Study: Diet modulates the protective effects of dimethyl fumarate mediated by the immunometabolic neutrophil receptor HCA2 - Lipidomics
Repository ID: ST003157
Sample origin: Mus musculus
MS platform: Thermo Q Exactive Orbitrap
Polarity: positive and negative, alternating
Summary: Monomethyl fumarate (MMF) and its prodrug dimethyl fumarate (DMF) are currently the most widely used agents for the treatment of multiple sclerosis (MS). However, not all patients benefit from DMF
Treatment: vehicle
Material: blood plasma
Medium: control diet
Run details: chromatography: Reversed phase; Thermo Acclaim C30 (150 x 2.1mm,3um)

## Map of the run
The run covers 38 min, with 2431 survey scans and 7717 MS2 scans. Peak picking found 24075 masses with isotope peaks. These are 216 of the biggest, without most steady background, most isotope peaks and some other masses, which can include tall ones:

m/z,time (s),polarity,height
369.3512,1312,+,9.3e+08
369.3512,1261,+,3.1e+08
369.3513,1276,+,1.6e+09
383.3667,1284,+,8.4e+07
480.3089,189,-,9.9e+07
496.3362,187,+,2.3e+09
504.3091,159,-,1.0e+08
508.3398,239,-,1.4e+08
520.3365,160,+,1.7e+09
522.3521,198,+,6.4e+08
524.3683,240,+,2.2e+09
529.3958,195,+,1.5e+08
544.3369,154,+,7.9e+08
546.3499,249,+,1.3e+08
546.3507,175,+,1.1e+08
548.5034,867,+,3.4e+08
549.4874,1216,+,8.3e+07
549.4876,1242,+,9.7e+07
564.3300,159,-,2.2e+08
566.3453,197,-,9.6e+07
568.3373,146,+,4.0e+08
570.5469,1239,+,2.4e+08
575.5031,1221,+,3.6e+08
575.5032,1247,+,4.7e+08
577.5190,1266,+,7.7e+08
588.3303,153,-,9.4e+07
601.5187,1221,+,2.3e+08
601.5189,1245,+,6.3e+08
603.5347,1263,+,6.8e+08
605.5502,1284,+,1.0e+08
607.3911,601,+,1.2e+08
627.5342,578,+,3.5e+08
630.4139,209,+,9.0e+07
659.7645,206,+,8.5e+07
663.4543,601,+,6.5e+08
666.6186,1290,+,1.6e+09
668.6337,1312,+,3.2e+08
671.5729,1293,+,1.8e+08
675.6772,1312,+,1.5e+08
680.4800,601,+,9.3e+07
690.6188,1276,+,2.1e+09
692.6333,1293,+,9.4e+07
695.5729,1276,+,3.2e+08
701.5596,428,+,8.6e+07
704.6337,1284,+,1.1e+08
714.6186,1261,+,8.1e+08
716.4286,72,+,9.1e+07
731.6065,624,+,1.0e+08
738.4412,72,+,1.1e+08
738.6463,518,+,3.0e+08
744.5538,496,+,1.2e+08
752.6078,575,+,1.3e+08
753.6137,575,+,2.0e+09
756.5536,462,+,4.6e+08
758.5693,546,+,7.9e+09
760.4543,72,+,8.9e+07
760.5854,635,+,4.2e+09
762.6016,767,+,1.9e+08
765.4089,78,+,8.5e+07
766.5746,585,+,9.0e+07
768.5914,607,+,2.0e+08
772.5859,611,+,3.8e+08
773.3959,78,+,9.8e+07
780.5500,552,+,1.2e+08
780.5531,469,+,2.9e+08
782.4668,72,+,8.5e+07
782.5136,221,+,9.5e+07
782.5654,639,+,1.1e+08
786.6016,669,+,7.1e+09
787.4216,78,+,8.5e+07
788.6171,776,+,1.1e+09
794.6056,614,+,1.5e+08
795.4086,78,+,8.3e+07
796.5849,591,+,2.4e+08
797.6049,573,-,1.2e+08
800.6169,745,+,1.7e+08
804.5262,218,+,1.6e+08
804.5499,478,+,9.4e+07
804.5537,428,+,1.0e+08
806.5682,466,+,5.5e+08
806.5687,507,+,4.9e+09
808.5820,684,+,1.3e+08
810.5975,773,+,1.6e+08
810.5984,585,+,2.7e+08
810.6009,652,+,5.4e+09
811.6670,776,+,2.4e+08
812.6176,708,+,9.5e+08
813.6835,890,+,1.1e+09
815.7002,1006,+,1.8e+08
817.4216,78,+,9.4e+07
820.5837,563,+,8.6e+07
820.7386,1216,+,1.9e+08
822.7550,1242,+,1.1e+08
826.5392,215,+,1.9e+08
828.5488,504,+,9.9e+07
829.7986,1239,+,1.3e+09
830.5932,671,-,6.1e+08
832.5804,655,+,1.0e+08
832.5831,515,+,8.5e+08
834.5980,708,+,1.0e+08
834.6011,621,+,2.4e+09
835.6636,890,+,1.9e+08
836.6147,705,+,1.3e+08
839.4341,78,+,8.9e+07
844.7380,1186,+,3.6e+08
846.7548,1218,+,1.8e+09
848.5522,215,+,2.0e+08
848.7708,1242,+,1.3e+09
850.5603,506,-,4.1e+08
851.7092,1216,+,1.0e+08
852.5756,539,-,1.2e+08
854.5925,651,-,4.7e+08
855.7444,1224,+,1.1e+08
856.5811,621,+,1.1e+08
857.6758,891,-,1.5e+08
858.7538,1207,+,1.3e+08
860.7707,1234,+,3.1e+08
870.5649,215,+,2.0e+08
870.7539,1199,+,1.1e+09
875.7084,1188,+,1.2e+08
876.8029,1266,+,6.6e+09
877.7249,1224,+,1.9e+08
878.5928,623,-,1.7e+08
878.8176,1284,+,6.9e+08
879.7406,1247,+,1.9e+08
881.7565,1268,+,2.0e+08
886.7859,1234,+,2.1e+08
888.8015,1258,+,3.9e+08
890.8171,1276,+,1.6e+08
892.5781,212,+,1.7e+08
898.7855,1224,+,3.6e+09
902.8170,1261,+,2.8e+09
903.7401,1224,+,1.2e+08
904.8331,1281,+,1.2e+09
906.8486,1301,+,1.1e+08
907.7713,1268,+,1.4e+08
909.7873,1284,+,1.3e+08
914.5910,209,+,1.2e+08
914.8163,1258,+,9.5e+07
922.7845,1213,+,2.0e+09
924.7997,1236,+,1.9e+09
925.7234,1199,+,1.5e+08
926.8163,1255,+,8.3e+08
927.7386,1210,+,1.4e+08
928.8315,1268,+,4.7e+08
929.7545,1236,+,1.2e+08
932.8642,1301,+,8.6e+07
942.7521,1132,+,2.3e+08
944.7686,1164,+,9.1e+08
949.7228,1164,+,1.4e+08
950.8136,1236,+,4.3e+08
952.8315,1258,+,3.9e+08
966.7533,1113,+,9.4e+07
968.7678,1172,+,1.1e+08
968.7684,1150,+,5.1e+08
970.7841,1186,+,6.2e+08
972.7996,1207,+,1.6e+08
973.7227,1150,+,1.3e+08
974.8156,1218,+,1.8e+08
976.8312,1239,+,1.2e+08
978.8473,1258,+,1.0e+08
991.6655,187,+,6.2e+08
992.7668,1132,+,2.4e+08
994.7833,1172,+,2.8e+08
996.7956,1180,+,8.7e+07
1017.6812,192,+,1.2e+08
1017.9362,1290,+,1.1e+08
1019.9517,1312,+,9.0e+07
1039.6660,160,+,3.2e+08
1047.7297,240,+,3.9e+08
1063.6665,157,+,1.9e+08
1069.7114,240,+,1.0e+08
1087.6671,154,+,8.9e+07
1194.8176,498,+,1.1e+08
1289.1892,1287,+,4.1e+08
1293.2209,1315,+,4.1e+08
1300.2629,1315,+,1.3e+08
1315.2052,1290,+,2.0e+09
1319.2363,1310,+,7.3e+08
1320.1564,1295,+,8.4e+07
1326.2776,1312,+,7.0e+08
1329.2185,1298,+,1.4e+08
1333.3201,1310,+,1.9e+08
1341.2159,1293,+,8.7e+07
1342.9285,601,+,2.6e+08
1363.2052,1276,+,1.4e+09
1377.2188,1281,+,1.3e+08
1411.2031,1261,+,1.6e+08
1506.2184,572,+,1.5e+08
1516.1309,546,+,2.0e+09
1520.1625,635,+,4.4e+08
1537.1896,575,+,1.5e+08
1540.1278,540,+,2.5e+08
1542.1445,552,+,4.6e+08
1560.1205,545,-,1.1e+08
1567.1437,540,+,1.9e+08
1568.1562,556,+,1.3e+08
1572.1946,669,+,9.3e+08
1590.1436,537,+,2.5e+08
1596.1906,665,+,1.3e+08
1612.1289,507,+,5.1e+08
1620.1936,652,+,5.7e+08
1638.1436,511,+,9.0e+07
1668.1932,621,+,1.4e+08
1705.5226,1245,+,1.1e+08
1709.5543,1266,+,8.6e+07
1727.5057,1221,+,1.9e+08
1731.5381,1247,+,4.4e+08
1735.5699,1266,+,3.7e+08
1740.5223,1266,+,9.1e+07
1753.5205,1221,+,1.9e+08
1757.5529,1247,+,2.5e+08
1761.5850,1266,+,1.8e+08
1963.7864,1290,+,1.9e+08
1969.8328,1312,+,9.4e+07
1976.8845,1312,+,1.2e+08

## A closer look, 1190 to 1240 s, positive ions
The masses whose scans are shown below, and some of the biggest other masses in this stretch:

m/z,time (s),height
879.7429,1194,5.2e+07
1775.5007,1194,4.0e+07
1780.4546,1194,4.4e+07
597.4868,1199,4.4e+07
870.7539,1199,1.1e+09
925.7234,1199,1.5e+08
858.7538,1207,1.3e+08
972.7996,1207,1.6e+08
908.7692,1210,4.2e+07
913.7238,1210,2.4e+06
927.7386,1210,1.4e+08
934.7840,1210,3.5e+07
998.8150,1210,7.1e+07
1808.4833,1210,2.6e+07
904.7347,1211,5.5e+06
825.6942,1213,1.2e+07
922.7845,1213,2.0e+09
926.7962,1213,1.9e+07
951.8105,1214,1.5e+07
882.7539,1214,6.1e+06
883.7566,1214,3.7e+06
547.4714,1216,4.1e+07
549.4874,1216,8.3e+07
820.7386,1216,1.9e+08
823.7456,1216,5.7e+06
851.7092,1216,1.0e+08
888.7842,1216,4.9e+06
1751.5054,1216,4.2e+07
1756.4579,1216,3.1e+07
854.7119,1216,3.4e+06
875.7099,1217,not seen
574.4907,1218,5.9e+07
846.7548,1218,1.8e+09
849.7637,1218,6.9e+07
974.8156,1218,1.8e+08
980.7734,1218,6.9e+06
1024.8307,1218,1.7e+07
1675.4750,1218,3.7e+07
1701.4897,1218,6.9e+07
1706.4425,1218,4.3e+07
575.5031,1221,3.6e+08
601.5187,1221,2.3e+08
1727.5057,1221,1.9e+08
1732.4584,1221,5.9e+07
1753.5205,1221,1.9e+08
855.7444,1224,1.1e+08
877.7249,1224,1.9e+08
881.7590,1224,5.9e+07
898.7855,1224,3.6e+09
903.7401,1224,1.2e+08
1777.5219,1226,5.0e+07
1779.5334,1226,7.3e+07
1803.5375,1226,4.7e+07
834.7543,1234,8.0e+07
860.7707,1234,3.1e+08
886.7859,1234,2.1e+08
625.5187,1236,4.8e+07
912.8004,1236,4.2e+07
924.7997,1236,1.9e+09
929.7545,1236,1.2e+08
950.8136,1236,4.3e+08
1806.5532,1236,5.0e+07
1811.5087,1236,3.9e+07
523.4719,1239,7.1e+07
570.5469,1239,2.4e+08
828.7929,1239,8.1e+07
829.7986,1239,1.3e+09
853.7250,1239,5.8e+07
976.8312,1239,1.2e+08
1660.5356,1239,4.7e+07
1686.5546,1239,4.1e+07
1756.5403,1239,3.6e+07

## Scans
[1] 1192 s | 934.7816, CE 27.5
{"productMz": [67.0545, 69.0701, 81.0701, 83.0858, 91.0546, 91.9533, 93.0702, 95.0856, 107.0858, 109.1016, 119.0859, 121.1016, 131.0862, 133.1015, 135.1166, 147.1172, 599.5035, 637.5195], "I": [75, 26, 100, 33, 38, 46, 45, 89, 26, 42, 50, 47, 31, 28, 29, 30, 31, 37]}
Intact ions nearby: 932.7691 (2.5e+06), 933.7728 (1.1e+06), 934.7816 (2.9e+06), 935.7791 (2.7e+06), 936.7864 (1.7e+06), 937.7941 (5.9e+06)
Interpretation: [M+NH4]+ of TG 57:8, C60H100O6 (rule-based lipid annotation).
Annotated peaks:
637.5195 = C42H69O4+
599.5035 = C39H67O4+
147.1172 = C11H15+
135.1166 = C10H15+
133.1015 = C10H13+
131.0862 = C10H11+
121.1016 = C9H13+
119.0859 = C9H11+
109.1016 = C8H13+
107.0858 = C8H11+
95.0856 = C7H11+
93.0702 = C7H9+
91.0546 = C7H7+
83.0858 = C6H11+
81.0701 = C6H9+
69.0701 = C5H9+
67.0545 = C5H7+

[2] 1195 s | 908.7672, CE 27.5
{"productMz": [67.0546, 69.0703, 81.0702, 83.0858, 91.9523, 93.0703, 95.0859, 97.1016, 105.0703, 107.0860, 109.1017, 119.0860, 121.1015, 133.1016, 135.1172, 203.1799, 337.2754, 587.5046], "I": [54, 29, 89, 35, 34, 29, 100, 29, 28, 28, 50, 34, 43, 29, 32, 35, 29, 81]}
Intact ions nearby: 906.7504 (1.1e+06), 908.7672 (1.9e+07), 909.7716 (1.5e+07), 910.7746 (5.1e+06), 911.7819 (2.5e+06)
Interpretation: Lipid: TG 55:7 (C58H98O6, [M+NH4]+). Sum composition; the individual chains are not resolved.
Annotated peaks:
587.5046 = C38H67O4+
337.2754 = C21H37O3+
203.1799 = C15H23+
135.1172 = C10H15+
133.1016 = C10H13+
121.1015 = C9H13+
119.0860 = C9H11+
109.1017 = C8H13+
107.0860 = C8H11+
105.0703 = C8H9+
97.1016 = C7H13+
95.0859 = C7H11+
93.0703 = C7H9+
83.0858 = C6H11+
81.0702 = C6H9+
69.0703 = C5H9+
67.0546 = C5H7+

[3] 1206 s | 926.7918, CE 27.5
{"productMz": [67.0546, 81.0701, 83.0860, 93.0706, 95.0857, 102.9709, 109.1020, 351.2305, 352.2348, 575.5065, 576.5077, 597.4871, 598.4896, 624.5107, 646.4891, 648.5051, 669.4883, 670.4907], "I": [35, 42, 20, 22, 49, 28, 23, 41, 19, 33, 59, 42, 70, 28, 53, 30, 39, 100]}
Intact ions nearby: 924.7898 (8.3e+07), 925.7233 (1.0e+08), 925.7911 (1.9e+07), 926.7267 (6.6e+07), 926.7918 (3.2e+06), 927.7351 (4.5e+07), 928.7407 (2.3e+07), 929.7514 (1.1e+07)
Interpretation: Ion formula probably C59H106NO6+. The selected precursor is its M+2 isotope peak. Confidence 0.66. The spectrum may be mixed.

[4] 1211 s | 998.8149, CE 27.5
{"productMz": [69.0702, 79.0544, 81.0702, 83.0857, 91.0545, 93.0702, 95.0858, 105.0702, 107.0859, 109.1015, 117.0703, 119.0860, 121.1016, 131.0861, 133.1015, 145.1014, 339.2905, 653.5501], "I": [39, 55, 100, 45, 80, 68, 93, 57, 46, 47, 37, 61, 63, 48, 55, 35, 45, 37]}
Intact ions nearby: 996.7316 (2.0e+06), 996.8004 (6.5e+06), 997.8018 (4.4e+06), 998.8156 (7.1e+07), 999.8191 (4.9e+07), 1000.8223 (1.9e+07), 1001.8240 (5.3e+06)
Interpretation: Ion formula probably C65H108NO6+.
Annotated peaks:
653.5501 = C43H73O4+
339.2905 = C21H39O3+
145.1014 = C11H13+
133.1015 = C10H13+
131.0861 = C10H11+
121.1016 = C9H13+
119.0860 = C9H11+
117.0703 = C9H9+
109.1015 = C8H13+
107.0859 = C8H11+
105.0702 = C8H9+
95.0858 = C7H11+
93.0702 = C7H9+
91.0545 = C7H7+
83.0857 = C6H11+
81.0702 = C6H9+
79.0544 = C6H7+
69.0702 = C5H9+

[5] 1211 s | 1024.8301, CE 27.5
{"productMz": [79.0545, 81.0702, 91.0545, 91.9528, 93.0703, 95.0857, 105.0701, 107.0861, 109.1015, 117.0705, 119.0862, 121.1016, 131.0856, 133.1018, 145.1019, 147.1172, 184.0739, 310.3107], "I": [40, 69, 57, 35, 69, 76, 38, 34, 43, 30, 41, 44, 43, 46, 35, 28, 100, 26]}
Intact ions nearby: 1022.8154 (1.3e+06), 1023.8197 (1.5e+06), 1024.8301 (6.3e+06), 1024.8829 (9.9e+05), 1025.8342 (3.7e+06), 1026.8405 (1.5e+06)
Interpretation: Formula only (level 4): ion C67H110NO6+; adduct uncertain.
Annotated peaks:
310.3107 = C20H40NO+
147.1172 = C11H15+
145.1019 = C11H13+
133.1018 = C10H13+
131.0856 = C10H11+
121.1016 = C9H13+
119.0862 = C9H11+
117.0705 = C9H9+
109.1015 = C8H13+
107.0861 = C8H11+
105.0701 = C8H9+
95.0857 = C7H11+
93.0703 = C7H9+
91.0545 = C7H7+
81.0702 = C6H9+
79.0545 = C6H7+

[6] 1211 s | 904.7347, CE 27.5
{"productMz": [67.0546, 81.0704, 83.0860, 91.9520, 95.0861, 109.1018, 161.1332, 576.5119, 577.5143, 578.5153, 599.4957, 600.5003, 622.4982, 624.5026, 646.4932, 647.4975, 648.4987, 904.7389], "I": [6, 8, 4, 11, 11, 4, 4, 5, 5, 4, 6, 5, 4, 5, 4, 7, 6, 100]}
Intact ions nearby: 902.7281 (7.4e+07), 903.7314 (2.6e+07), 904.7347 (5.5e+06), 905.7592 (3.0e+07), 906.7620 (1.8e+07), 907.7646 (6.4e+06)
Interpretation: Ion formula C56H99NNaO6+; adduct and structure open. This ion alone may not settle the call. Confidence 0.90.
Annotated peaks:
904.7389 = C56H99NNaO6+ precursor
648.4987 = C40H67NNaO4+
577.5143 = C35H70NaO4+
161.1332 = C12H17+
109.1018 = C8H13+
95.0861 = C7H11+
83.0860 = C6H11+
81.0704 = C6H9+
67.0546 = C5H7+

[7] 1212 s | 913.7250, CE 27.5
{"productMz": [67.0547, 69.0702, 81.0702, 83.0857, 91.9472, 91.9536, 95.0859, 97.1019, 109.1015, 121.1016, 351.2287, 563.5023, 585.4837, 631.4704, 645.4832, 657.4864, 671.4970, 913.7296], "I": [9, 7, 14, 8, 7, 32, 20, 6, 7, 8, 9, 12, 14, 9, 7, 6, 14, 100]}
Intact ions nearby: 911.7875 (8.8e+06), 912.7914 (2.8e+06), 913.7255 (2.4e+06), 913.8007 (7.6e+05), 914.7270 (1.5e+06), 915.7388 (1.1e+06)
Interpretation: This mass peaks at the same time as that of scan 2, and together they fit one molecule, C58H98O6, as [M+NH4]+ there and [M+Na]+ here. Without that clue: Ion formula probably C60H97O6+. This ion alone may not settle the call. Confidence 0.52.
Annotated peaks:
913.7296 = C60H97O6+ precursor
657.4864 = C44H65O4+
631.4704 = C42H63O4+
563.5023 = C36H67O4+
121.1016 = C9H13+
109.1015 = C8H13+
97.1019 = C7H13+
95.0859 = C7H11+
83.0857 = C6H11+
81.0702 = C6H9+
69.0702 = C5H9+
67.0547 = C5H7+

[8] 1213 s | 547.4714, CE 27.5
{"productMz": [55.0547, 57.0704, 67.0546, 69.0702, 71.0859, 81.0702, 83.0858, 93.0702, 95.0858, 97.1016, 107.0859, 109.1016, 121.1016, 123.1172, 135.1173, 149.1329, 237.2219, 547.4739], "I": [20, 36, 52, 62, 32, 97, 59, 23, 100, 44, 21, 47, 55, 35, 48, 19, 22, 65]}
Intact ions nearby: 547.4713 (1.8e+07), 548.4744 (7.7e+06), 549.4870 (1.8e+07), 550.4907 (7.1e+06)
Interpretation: Likely formula C35H64O5 ([M+H-H2O]+, ion C35H63O4+). Confidence 0.95.
Annotated peaks:
547.4739 = C35H63O4+ precursor
237.2219 = C16H29O+
149.1329 = C11H17+
135.1173 = C10H15+
123.1172 = C9H15+
121.1016 = C9H13+
109.1016 = C8H13+
107.0859 = C8H11+
97.1016 = C7H13+
95.0858 = C7H11+
93.0702 = C7H9+
83.0858 = C6H11+
81.0702 = C6H9+
71.0859 = C5H11+
69.0702 = C5H9+
67.0546 = C5H7+
57.0704 = C4H9+
55.0547 = C4H7+

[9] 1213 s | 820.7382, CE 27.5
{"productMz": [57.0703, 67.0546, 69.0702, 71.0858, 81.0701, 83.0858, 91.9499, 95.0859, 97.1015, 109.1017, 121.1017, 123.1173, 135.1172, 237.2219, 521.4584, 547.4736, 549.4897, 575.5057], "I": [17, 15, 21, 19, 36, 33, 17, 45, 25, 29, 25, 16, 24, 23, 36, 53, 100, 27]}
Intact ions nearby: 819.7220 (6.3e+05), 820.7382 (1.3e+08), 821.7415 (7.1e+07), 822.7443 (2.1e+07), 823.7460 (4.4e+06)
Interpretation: triacylglycerol; TG 48:2; C51H94O6; [M+NH4]+. Sum composition; the individual chains are not resolved.
Annotated peaks:
575.5057 = C37H67O4+
549.4897 = C35H65O4+
547.4736 = C35H63O4+
521.4584 = C33H61O4+
237.2219 = C16H29O+
135.1172 = C10H15+
123.1173 = C9H15+
121.1017 = C9H13+
109.1017 = C8H13+
97.1015 = C7H13+
95.0859 = C7H11+
83.0858 = C6H11+
81.0701 = C6H9+
71.0858 = C5H11+
69.0702 = C5H9+
67.0546 = C5H7+
57.0703 = C4H9+

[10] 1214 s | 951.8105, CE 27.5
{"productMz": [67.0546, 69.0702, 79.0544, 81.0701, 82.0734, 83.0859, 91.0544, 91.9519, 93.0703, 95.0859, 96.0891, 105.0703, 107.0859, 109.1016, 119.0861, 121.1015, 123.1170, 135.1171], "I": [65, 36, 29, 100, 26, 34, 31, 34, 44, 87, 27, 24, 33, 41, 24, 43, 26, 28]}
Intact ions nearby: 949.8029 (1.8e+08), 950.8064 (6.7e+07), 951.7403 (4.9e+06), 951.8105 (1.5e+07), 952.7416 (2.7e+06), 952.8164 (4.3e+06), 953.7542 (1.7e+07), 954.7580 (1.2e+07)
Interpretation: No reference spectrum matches. No confident formula. Low-mass fragments fit 135.1171 C10H15+, 123.1170 C9H15+, 121.1015 C9H13+, 119.0861 C9H11+, 109.1016 C8H13+, 107.0859 C8H11+, 105.0703 C8H9+, 95.0859 C7H11+, 93.0703 C7H9+, 91.0544 C7H7+, 83.0859 C6H11+, 81.0701 C6H9+, 79.0544 C6H7+, 69.0702 C5H9+, 67.0546 C5H7+.

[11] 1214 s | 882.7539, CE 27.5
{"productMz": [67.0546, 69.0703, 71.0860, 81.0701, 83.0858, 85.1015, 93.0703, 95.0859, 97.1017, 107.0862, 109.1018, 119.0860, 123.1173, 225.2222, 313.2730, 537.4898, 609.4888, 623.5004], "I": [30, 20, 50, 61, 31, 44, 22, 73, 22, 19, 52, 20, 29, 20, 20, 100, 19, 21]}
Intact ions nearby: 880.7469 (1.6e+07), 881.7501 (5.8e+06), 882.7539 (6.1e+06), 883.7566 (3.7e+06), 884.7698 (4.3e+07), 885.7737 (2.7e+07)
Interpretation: [M+NH4]+ of TG 53:6, C56H96O6 (rule-based lipid annotation).
Annotated peaks:
623.5004 = C41H67O4+
609.4888 = C40H65O4+
537.4898 = C34H65O4+
313.2730 = C19H37O3+
225.2222 = C15H29O+
123.1173 = C9H15+
119.0860 = C9H11+
109.1018 = C8H13+
107.0862 = C8H11+
97.1017 = C7H13+
95.0859 = C7H11+
93.0703 = C7H9+
85.1015 = C6H13+
83.0858 = C6H11+
81.0701 = C6H9+
71.0860 = C5H11+
69.0703 = C5H9+
67.0546 = C5H7+

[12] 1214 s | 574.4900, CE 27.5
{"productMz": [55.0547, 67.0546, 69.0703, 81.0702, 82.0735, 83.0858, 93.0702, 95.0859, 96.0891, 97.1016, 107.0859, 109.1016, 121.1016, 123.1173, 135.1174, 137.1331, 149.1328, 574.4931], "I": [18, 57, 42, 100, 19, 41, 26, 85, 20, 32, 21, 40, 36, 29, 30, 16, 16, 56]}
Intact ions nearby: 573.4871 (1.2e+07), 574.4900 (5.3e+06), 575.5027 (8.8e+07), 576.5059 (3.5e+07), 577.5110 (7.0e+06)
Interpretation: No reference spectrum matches. No confident formula. Low-mass fragments fit 149.1328 C11H17+, 137.1331 C10H17+, 135.1174 C10H15+, 123.1173 C9H15+, 121.1016 C9H13+, 109.1016 C8H13+, 107.0859 C8H11+, 97.1016 C7H13+, 95.0859 C7H11+, 93.0702 C7H9+, 83.0858 C6H11+, 81.0702 C6H9+, 69.0703 C5H9+, 67.0546 C5H7+, 55.0547 C4H7+.

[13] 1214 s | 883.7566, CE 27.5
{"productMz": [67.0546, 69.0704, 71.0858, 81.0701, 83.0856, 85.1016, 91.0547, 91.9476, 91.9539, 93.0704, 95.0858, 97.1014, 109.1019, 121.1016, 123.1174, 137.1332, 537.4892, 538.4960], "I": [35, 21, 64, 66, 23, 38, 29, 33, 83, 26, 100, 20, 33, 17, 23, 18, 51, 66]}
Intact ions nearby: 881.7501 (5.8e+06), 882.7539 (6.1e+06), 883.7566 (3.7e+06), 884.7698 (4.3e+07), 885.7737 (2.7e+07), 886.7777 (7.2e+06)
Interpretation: Ion formula probably C56H100NO6+.

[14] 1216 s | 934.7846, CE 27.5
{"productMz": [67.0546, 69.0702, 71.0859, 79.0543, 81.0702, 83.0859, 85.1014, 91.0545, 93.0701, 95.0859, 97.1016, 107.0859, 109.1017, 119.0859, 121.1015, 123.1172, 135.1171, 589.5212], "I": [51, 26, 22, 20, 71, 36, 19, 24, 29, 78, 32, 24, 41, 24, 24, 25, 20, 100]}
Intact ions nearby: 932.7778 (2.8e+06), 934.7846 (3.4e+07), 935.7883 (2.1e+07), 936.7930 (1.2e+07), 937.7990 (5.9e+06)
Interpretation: triacylglycerol; TG 57:8; C60H100O6; [M+NH4]+.
Annotated peaks:
589.5212 = C38H69O4+
135.1171 = C10H15+
123.1172 = C9H15+
121.1015 = C9H13+
119.0859 = C9H11+
109.1017 = C8H13+
107.0859 = C8H11+
97.1016 = C7H13+
95.0859 = C7H11+
93.0701 = C7H9+
91.0545 = C7H7+
85.1014 = C6H13+
83.0859 = C6H11+
81.0702 = C6H9+
79.0543 = C6H7+
71.0859 = C5H11+
69.0702 = C5H9+
67.0546 = C5H7+

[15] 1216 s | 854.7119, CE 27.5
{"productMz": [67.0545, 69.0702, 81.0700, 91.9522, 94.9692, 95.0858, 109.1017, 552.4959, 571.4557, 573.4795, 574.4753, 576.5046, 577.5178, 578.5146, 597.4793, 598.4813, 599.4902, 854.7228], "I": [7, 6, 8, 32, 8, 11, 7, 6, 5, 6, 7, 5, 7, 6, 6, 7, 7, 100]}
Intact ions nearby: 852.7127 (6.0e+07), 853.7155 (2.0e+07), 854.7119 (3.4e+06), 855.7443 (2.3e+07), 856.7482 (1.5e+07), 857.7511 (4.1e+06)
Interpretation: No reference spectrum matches. No confident formula. Low-mass fragments fit 109.1017 C8H13+, 95.0858 C7H11+, 81.0700 C6H9+, 69.0702 C5H9+, 67.0545 C5H7+.

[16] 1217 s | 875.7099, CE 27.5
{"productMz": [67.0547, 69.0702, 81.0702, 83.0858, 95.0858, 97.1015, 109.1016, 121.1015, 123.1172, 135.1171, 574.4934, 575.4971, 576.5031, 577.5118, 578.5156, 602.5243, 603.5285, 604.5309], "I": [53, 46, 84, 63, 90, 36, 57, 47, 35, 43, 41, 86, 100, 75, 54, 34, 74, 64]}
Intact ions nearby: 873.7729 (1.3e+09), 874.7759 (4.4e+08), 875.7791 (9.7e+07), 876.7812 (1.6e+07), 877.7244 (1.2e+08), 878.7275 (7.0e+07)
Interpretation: Ion formula probably C55H96NaO6+. This scan alone may not settle the call. Confidence 0.85.
Annotated peaks:
135.1171 = C10H15+
123.1172 = C9H15+
121.1015 = C9H13+
109.1016 = C8H13+
97.1015 = C7H13+
95.0858 = C7H11+
83.0858 = C6H11+
81.0702 = C6H9+
69.0702 = C5H9+
67.0547 = C5H7+

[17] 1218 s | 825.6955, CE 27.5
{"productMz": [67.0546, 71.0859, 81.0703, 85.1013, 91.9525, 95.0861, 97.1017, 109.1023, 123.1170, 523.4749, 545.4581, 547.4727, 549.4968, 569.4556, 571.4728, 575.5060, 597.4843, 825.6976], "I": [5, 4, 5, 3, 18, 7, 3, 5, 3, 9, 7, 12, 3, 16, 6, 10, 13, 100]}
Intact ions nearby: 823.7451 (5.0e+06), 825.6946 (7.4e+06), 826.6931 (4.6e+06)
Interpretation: Elutes with scan 9, and the two masses fit one molecule, C51H94O6, as [M+NH4]+ there and [M+Na]+ here. That would make the ion C51H94NaO6+.
Annotated peaks:
825.6976 = C51H94NaO6+ precursor
597.4843 = C37H66NaO4+
569.4556 = C35H62NaO4+
123.1170 = C9H15+
109.1023 = C8H13+
97.1017 = C7H13+
95.0861 = C7H11+
85.1013 = C6H13+
81.0703 = C6H9+
71.0859 = C5H11+
67.0546 = C5H7+

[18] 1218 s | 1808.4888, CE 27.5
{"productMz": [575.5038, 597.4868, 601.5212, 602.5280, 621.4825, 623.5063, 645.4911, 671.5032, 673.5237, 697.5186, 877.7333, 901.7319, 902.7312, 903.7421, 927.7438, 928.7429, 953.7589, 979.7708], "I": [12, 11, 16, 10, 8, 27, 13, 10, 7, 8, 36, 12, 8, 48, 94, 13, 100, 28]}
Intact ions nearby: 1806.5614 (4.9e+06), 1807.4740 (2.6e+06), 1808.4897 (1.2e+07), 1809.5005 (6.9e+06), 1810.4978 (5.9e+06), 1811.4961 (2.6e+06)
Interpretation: Ion formula C116H200NaO12+; adduct and structure open. This ion alone may not settle the call. Much of the strong signal is not assigned to this ion.

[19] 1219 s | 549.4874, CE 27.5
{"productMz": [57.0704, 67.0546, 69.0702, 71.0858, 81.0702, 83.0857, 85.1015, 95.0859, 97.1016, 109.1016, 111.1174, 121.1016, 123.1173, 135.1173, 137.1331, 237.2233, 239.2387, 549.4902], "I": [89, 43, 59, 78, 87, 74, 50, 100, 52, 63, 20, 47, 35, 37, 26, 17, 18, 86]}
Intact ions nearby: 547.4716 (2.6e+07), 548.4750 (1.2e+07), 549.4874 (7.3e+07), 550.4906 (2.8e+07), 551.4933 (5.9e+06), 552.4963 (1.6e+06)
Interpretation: Ion formula C35H65O4+; adduct and structure open. Confidence 1.00.
Annotated peaks:
549.4902 = C35H65O4+ precursor
239.2387 = C16H31O+
237.2233 = C16H29O+
137.1331 = C10H17+
135.1173 = C10H15+
123.1173 = C9H15+
121.1016 = C9H13+
111.1174 = C8H15+
109.1016 = C8H13+
97.1016 = C7H13+
95.0859 = C7H11+
85.1015 = C6H13+
83.0857 = C6H11+
81.0702 = C6H9+
71.0858 = C5H11+
69.0702 = C5H9+
67.0546 = C5H7+
57.0704 = C4H9+

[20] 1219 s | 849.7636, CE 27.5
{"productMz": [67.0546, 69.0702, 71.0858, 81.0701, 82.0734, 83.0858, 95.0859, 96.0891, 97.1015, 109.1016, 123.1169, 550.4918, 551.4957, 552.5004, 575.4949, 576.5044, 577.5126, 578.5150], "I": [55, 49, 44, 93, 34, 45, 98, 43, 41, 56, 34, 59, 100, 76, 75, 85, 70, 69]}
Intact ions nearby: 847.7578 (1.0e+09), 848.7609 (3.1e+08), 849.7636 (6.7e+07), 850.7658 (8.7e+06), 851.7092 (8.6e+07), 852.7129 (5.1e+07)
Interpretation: Ion formula C52H101N2O6+; adduct and structure open. This ion alone may not settle the call. Confidence 0.94.
Annotated peaks:
578.5150 = C36H68NO4+
577.5126 = C32H69N2O6+
576.5044 = C36H66NO4+
552.5004 = C34H66NO4+
123.1169 = C9H15+
109.1016 = C8H13+
97.1015 = C7H13+
95.0859 = C7H11+
83.0858 = C6H11+
81.0701 = C6H9+
71.0858 = C5H11+
69.0702 = C5H9+
67.0546 = C5H7+

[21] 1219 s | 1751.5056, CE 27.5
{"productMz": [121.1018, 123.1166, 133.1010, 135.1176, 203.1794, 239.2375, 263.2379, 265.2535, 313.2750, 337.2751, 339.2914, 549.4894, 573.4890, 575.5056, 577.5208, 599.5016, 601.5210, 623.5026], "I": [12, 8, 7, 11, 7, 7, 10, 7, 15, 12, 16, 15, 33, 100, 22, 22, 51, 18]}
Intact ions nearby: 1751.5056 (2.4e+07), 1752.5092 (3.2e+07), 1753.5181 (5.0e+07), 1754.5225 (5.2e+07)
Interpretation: Ion formula C112H200NO12+; adduct and structure open. This ion alone may not settle the call. Much of the strong signal is not assigned to this ion.

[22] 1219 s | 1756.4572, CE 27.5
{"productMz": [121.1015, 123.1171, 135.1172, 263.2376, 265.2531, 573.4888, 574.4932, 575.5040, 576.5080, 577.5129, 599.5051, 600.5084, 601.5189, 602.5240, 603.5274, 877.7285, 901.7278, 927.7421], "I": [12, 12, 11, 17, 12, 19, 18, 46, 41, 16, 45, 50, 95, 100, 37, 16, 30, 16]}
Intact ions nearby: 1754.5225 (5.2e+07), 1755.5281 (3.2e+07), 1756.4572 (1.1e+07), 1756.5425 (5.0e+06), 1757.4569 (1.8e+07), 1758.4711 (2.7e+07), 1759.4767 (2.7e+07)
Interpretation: Ion formula probably C112H196NaO12+. This ion alone may not settle the call. Much of the strong signal is not assigned to this ion.

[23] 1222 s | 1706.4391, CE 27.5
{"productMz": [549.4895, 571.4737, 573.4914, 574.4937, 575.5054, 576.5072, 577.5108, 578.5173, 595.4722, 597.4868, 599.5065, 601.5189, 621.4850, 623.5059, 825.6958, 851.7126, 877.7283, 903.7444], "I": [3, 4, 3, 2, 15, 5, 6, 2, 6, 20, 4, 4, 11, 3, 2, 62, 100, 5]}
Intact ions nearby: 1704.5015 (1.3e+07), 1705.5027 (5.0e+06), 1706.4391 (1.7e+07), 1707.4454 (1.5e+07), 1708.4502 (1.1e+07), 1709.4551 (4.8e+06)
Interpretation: Ion formula probably C110H193O12+. This ion alone may not settle the call. Much of the strong signal is not assigned to this ion.

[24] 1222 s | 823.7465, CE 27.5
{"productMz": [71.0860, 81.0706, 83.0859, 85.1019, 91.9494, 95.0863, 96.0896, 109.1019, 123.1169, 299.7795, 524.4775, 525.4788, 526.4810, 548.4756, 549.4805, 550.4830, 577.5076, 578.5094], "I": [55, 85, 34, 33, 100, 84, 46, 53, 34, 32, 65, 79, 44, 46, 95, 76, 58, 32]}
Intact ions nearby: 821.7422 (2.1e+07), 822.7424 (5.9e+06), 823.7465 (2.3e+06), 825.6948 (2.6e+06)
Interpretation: Ion formula probably C50H99N2O6+. This ion alone may not settle the call. Confidence 0.51.
Annotated peaks:
550.4830 = C34H64NO4+
526.4810 = C32H64NO4+
123.1169 = C9H15+
109.1019 = C8H13+
95.0863 = C7H11+
85.1019 = C6H13+
83.0859 = C6H11+
81.0706 = C6H9+
71.0860 = C5H11+

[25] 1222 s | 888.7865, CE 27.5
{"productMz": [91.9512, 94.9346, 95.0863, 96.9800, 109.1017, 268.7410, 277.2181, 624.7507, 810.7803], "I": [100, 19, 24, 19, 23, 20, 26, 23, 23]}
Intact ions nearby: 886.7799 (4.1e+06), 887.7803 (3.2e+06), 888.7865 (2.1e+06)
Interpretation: Ion formula probably C56H104NO6+. The selected precursor is its M+2 isotope peak.

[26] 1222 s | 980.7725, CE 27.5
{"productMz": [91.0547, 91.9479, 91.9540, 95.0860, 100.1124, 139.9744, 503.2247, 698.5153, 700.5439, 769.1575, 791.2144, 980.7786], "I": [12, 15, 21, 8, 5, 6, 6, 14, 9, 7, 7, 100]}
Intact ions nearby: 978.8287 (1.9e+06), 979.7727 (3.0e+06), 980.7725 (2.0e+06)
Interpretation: Ion formula probably C63H104NaO6+. The selected precursor is its M+1 isotope peak.

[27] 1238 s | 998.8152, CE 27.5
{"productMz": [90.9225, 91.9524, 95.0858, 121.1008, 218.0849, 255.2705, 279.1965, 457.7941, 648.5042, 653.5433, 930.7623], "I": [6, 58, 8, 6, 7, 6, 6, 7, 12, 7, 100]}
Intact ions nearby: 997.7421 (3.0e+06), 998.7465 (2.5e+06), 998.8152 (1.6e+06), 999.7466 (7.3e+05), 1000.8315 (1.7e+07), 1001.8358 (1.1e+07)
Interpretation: Ion formula C65H108NO6+; adduct and structure open. Confidence 0.97. Class: Glycerolipids. This scan alone may not settle the call. The spectrum may be mixed.
Annotated peaks:
930.7623 = C60H100NO6+
648.5042 = C42H66NO4+
279.1965 = C17H27O3+
255.2705 = C17H35O+
121.1008 = C9H13+
95.0858 = C7H11+

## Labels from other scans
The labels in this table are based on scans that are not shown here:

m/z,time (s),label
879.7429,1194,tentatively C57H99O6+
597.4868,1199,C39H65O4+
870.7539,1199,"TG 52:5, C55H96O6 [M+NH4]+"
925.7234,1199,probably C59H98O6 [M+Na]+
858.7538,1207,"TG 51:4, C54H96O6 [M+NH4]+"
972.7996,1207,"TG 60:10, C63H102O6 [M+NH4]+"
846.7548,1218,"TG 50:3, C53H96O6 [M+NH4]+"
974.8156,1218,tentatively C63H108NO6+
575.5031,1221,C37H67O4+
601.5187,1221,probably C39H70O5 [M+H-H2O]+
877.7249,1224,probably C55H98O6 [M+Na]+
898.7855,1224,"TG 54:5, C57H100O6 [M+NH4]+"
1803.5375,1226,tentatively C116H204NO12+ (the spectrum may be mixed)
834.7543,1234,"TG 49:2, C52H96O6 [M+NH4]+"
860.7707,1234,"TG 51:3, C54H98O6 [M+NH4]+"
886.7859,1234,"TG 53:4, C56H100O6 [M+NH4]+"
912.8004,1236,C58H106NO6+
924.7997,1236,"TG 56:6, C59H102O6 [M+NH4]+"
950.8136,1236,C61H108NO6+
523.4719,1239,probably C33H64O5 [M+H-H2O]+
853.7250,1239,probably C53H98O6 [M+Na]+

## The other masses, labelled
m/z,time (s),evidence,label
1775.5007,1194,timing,probably [2M+NH4]+ of the molecule that gives 879.7429 (tentatively C57H98O6)
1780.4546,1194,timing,probably [2M+Na]+ of the molecule that gives 879.7429 (tentatively C57H98O6)
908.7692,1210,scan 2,"TG 55:7, C58H98O6 [M+NH4]+"
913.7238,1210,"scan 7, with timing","tentatively C60H97O6+, though it may just be [M+Na]+ of the molecule that gives 908.7692 (TG 55:7)"
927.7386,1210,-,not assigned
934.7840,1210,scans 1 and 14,"TG 57:8, C60H100O6 [M+NH4]+"
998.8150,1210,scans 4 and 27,tentatively C65H108NO6+
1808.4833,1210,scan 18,probably C116H200NaO12+ (the spectrum may be mixed)
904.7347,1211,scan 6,probably C56H99NNaO6+
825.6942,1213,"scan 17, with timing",probably [M+Na]+ of the molecule that gives 820.7386 (TG 48:2)
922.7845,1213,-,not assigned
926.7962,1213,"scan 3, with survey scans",probably an isotope peak of 922.7845
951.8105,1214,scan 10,not assigned
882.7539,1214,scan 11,"TG 53:6, C56H96O6 [M+NH4]+"
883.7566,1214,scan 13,perhaps an isotope peak of C56H100NO6+
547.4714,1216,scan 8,probably C35H64O5 [M+H-H2O]+
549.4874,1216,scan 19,C35H65O4+
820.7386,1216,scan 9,"TG 48:2, C51H94O6 [M+NH4]+"
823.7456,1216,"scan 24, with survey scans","probably an isotope peak of 820.7386, and not the ion that its scan alone suggests"
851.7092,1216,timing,probably [M+Na]+ of the molecule that gives 846.7548 (TG 50:3)
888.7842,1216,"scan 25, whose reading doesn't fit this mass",not assigned
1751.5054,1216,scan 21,probably C112H200NO12+ (the spectrum may be mixed)
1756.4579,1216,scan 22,tentatively C112H196NaO12+ (the spectrum may be mixed)
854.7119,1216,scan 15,not assigned
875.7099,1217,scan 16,"tentatively C55H96NaO6+ (not in the survey scan, so doubtful)"
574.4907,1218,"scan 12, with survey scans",probably an isotope peak of 573.4872
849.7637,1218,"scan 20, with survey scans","probably an isotope peak of 846.7548, and not the ion that its scan alone suggests"
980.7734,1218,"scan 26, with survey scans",probably an isotope peak of 979.7683
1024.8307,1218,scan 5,C67H110NO6+
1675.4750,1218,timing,probably [2M+NH4]+ of the molecule that gives 846.7548 (TG 50:3)
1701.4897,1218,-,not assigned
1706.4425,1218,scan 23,tentatively C110H193O12+ (the spectrum may be mixed)
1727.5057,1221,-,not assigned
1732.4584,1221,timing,probably [2M+Na]+ of the molecule that gives 877.7249 (C55H98O6)
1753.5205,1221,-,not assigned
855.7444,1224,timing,probably [M+H]+ of the molecule that gives 877.7249 (C55H98O6)
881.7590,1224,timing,probably [M+H]+ of the molecule that gives 898.7855 (TG 54:5)
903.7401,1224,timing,probably [M+Na]+ of the molecule that gives 898.7855 (TG 54:5)
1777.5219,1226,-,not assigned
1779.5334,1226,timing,probably [2M+NH4]+ of the molecule that gives 898.7855 (TG 54:5)
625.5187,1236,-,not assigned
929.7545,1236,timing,probably [M+Na]+ of the molecule that gives 924.7997 (TG 56:6)
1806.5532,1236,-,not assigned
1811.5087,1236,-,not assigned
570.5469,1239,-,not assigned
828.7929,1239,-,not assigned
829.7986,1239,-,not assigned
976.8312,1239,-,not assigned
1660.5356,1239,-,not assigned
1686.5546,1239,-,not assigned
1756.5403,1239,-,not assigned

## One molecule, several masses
- At 1194 s, 3 masses probably come from one molecule, C57H98O6: 879.7429 [M+H]+, 1780.4546 [2M+Na]+ and 1775.5007 [2M+NH4]+.
- At 1216 s, 2 masses probably come from one molecule, TG 48:2 (C51H94O6): 820.7386 [M+NH4]+ and 825.6942 [M+Na]+.
- At 1218 s, 3 masses probably come from one molecule, TG 50:3 (C53H96O6): 846.7548 [M+NH4]+, 851.7092 [M+Na]+ and 1675.4750 [2M+NH4]+.
- At 1224 s, 4 masses probably come from one molecule, TG 54:5 (C57H100O6): 898.7855 [M+NH4]+, 881.7590 [M+H]+, 903.7401 [M+Na]+ and 1779.5334 [2M+NH4]+.
- At 1224 s, 3 masses probably come from one molecule, C55H98O6: 877.7249 [M+Na]+, 855.7444 [M+H]+ and 1732.4584 [2M+Na]+.
- At 1236 s, 2 masses probably come from one molecule, TG 56:6 (C59H102O6): 924.7997 [M+NH4]+ and 929.7545 [M+Na]+.